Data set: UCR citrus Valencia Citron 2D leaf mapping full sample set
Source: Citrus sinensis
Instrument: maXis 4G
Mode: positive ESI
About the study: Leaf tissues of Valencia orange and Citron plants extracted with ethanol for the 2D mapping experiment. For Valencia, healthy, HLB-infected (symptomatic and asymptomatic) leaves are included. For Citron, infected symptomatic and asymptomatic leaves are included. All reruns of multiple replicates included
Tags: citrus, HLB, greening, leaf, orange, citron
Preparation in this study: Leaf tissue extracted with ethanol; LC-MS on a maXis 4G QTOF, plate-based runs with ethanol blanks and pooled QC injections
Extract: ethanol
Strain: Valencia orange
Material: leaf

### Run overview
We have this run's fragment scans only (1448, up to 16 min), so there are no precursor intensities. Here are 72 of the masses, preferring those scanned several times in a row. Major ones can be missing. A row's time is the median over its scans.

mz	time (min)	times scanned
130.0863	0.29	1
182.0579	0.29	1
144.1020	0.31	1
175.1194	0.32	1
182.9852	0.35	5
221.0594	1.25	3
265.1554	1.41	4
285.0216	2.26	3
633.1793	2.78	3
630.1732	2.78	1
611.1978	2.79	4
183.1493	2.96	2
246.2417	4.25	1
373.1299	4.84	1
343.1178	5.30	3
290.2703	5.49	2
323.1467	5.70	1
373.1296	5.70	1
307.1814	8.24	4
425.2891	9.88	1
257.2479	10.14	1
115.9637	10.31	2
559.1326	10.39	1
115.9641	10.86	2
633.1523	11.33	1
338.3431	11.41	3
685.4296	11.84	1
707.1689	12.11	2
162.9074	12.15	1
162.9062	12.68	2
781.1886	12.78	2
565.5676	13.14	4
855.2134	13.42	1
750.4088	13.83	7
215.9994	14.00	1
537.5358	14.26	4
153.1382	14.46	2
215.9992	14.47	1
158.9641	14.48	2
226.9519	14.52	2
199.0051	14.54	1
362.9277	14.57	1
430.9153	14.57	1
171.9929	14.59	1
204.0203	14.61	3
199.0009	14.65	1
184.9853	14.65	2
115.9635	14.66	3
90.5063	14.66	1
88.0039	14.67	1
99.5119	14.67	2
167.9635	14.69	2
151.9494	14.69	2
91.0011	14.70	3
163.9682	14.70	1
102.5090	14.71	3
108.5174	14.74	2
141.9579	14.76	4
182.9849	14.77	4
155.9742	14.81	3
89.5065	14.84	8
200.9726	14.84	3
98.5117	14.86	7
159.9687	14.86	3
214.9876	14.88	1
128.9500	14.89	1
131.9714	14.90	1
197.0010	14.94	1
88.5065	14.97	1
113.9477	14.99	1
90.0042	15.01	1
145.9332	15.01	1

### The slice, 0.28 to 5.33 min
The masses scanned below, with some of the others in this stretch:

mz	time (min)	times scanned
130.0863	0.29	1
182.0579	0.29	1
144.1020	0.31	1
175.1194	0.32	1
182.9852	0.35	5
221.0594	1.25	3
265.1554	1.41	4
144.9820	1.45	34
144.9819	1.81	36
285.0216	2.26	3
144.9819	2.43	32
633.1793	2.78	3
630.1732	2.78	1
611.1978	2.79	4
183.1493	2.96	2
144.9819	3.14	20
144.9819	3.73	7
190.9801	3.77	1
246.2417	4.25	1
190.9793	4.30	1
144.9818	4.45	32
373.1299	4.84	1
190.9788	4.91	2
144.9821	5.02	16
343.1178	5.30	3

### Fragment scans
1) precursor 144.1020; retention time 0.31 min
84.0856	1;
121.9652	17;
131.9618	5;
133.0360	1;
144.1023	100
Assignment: The ion is C7H14NO2+.

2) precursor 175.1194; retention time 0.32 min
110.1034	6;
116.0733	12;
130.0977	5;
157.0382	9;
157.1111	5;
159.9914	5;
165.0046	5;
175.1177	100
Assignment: Best ion formula, uncertain: C6H15N4O2+.

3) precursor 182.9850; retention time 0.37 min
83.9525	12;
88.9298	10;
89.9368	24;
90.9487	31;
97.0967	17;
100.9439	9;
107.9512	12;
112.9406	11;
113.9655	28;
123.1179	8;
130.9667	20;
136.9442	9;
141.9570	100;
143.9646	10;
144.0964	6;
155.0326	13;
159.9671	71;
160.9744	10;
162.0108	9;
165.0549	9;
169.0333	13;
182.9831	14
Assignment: Likely inorganic or metal-containing ion.

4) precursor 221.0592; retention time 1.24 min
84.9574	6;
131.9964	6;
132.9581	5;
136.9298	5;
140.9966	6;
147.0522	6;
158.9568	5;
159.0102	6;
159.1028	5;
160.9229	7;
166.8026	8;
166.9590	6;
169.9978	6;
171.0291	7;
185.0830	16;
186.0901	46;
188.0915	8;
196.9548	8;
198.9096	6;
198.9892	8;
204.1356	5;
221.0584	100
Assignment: The ion is C10H10ClN4+. This scan alone may not settle the call.

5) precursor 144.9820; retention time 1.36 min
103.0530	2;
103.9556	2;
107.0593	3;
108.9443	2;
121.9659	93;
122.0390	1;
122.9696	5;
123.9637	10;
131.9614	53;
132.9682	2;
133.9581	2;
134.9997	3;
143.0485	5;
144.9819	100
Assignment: Likely inorganic or metal-containing ion.

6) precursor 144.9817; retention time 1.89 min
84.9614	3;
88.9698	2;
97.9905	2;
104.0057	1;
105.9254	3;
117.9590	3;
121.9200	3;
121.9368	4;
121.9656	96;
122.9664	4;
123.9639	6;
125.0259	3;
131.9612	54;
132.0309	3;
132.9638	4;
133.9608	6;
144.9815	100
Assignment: Likely inorganic or metal-containing ion.

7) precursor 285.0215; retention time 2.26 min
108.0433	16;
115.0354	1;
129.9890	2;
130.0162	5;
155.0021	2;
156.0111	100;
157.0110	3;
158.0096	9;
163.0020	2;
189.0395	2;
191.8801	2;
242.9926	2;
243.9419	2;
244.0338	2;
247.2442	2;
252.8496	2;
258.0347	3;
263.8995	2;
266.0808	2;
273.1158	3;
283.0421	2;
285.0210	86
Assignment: Likely Sulfachloropyridazine, Nc1ccc(S(=O)(=O)Nc2ccc(Cl)nn2)cc1 (C10H9ClN4O2S, [M+H]+). Likely class: Benzene and substituted derivatives.
Chance of each structure for C10H9ClN4O2S [M+H]+: 0.86 Sulfachloropyridazine, Nc1ccc(S(=O)(=O)Nc2ccc(Cl)nn2)cc1; 0.04 Sulfaclozine, Nc1ccc(S(=O)(=O)Nc2cncc(Cl)n2)cc1; 0.10 not listed
Fragment ions: 108.0433 C6H6NO+ loss of C4H4ClN3OS; 130.0162 C4H5ClN3+ (*Nc1ccc(Cl)nn1); 156.0111 C6H6NO2S+ (*S(=O)(=O)c1ccc(N)cc1); 285.0210 precursor

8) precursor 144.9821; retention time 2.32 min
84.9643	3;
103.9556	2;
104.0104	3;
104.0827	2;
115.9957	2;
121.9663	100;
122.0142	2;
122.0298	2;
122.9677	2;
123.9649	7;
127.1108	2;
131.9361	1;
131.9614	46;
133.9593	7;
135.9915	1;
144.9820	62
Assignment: Likely inorganic or metal-containing ion.

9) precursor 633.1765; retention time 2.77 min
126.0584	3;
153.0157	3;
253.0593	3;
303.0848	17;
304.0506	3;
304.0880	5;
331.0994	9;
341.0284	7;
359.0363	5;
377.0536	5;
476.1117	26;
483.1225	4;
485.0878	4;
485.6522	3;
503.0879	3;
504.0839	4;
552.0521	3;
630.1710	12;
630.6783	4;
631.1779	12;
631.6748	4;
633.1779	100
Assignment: Best ion formula, uncertain: C28H34NaO15+.
Chance of each structure for C28H34O15 [M+Na]+: 0.10 Hesperidin, COc1ccc(C2CC(=O)c3c(O)cc(OC4OC(COC5OC(C)C(O)C(O)C5O)C(O)C(O)C4O)cc3O2)cc1O; 0.04 Clematin, COc1cc(C2CC(=O)c3c(O)cc(OC4OC(COC5OC(C)C(O)C(O)C5O)C(O)C(O)C4O)cc3O2)ccc1O; 0.86 not listed
Fragment ions: 153.0157 C5H6NaO4+; 483.1225 C23H24NaO10+ loss of C5H10O5; 633.1779 precursor

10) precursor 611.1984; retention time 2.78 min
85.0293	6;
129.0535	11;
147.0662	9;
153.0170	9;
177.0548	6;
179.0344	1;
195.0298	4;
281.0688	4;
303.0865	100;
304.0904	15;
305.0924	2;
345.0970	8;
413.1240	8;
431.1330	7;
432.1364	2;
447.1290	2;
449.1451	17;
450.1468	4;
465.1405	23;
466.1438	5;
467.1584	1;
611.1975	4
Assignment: Putatively Hesperidin (C28H34O15, [M+H]+): COc1ccc(C2CC(=O)c3c(O)cc(OC4OC(COC5OC(C)C(O)C(O)C5O)C(O)C(O)C4O)cc3O2)cc1O Ambiguous: Neohesperidin (COc1ccc(C2CC(=O)c3c(O)cc(OC4OC(CO)C(O)C(O)C4OC4OC(C)C(O)C(O)C4O)cc3O2)cc1O) fits too. Class: Phenylpropanoids and polyketides / Flavonoids.
Fragment ions: 85.0293 C4H5O2+; 129.0535 C6H9O3+; 153.0170 C7H5O4+; 177.0548 C10H9O3+; 179.0344 C9H7O4+; 195.0298 C9H7O5+; 303.0865 C16H15O6+; 345.0970 C18H17O7+; 413.1240 C22H21O8+ loss of C6H14O7; 431.1330 C22H23O9+ loss of C6H12O6; 447.1290 C22H23O10+ loss of C6H12O5; 449.1451 C22H25O10+ loss of C6H10O5; 465.1405 C22H25O11+ loss of C6H10O4; 611.1975 precursor

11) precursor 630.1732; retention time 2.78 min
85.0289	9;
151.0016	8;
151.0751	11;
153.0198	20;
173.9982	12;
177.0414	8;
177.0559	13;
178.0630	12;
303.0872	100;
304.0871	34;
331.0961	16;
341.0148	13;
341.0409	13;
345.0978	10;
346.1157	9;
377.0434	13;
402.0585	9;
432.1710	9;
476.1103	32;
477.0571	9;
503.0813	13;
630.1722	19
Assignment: No annotation.

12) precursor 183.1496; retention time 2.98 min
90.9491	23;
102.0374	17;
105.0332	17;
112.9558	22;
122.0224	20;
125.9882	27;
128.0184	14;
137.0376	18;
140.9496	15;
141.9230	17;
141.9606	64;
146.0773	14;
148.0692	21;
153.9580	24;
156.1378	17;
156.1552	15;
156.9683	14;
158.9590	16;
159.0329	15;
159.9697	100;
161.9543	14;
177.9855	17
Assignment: Best ion formula, uncertain: C10H19N2O+. This scan alone may not settle the call. Much of the strong signal is not assigned to this ion.

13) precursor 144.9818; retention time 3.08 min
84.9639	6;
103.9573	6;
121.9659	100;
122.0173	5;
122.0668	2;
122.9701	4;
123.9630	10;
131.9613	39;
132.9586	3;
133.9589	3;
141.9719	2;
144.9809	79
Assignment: Likely inorganic or metal-containing ion.

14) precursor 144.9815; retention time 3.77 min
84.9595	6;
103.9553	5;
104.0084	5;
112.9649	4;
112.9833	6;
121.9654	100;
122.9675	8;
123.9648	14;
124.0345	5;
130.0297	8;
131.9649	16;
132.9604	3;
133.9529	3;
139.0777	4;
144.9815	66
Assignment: Likely inorganic or metal-containing ion.

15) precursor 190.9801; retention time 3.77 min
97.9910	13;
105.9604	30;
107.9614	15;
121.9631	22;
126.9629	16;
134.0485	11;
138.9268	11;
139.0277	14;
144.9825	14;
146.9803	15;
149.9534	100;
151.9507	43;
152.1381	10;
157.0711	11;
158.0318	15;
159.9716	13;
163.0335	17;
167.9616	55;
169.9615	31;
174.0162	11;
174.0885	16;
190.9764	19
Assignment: Likely inorganic or metal-containing ion. This scan alone may not settle the call.

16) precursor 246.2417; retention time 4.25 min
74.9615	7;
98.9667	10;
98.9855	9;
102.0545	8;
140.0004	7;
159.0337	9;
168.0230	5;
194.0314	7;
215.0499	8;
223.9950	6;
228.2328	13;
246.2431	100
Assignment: Best ion formula, uncertain: C14H32NO2+. This scan alone may not settle the call.

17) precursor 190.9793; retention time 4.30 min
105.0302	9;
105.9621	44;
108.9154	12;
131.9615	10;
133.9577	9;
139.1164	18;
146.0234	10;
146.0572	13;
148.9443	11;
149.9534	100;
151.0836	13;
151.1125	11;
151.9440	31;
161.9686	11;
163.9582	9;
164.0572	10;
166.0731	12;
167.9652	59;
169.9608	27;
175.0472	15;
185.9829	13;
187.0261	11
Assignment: Likely inorganic or metal-containing ion. This scan alone may not settle the call.

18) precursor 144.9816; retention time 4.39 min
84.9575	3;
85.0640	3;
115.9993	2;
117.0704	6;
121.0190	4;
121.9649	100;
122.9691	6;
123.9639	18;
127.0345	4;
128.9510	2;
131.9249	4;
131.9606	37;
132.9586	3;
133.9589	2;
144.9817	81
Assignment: Likely inorganic or metal-containing ion.

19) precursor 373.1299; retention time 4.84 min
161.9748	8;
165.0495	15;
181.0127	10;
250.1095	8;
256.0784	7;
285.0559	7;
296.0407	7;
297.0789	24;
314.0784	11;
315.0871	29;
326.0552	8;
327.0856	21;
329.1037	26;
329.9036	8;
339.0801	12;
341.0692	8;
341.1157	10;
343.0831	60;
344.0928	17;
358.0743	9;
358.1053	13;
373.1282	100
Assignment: [M+H]+ of C20H20O7; probably Sinensetin, COc1ccc(-c2cc(=O)c3c(OC)c(OC)c(OC)cc3o2)cc1OC or a near isomer.

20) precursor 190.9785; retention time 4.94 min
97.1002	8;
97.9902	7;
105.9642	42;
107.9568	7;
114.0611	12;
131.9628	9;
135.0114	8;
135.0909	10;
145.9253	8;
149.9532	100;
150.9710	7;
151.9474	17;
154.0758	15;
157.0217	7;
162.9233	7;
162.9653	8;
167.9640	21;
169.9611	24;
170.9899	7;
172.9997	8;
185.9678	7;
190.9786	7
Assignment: Likely inorganic or metal-containing ion. This scan alone may not settle the call.

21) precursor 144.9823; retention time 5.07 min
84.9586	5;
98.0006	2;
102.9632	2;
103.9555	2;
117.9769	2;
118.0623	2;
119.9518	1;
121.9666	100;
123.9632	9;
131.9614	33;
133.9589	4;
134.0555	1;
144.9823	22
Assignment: Likely inorganic or metal-containing ion.

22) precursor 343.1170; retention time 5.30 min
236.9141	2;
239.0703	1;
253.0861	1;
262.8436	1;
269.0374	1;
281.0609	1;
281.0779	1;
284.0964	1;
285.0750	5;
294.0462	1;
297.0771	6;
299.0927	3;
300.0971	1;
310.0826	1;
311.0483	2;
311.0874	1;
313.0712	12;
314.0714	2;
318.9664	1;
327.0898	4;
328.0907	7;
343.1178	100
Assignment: C19H19O6+; most likely C19H18O6 as [M+H]+. No structure assigned.
Fragment ions: 239.0703 C15H11O3+ loss of C4H8O3; 253.0861 C16H13O3+ loss of C3H6O3; 281.0779 C17H13O4+ loss of C2H6O2; 285.0750 C16H13O5+ loss of C3H6O; 297.0771 C17H13O5+ loss of C2H6O; 299.0927 C17H15O5+ loss of C2H4O; 313.0712 C17H13O6+ loss of C2H6; 343.1178 precursor

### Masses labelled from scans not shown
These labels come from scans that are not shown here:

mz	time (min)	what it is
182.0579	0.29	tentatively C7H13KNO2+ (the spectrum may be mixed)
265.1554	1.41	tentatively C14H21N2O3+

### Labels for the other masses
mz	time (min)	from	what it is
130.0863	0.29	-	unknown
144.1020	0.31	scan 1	probably C7H14NO2+
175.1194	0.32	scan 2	tentatively C6H15N4O2+
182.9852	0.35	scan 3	probably an inorganic or metal-containing ion
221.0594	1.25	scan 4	probably C10H10ClN4+
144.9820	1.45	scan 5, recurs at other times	probably an inorganic or metal-containing ion (perhaps background, or a peak's tail)
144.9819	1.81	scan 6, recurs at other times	probably an inorganic or metal-containing ion (perhaps background, or a peak's tail)
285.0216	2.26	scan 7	likely Sulfachloropyridazine, C10H9ClN4O2S [M+H]+, often an added standard
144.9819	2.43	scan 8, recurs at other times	probably an inorganic or metal-containing ion (perhaps background, or a peak's tail)
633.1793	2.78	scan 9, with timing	probably [M+Na]+ of the molecule that gives 611.1978 (putatively Hesperidin or an isomer)
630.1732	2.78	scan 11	unknown
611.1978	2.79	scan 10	putatively Hesperidin or an isomer, C28H34O15 [M+H]+
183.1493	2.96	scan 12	tentatively C10H19N2O+ (the spectrum may be mixed)
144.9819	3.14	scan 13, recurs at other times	probably an inorganic or metal-containing ion (perhaps background, or a peak's tail)
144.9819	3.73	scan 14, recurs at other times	probably an inorganic or metal-containing ion (perhaps background, or a peak's tail)
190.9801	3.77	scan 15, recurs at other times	probably an inorganic or metal-containing ion (perhaps background, or a peak's tail)
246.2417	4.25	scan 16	tentatively C14H32NO2+
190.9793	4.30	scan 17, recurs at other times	probably an inorganic or metal-containing ion (perhaps background, or a peak's tail)
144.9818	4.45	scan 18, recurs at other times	probably an inorganic or metal-containing ion (perhaps background, or a peak's tail)
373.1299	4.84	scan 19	likely Sinensetin or an isomer, C20H20O7 [M+H]+
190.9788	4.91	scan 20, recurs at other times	probably an inorganic or metal-containing ion (perhaps background, or a peak's tail)
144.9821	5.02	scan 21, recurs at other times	probably an inorganic or metal-containing ion (perhaps background, or a peak's tail)
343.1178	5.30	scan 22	probably C19H18O6 [M+H]+

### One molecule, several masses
- At 2.79 min, 2 masses probably come from one molecule, putatively Hesperidin or an isomer (C28H34O15): 611.1978 [M+H]+ and 633.1793 [M+Na]+.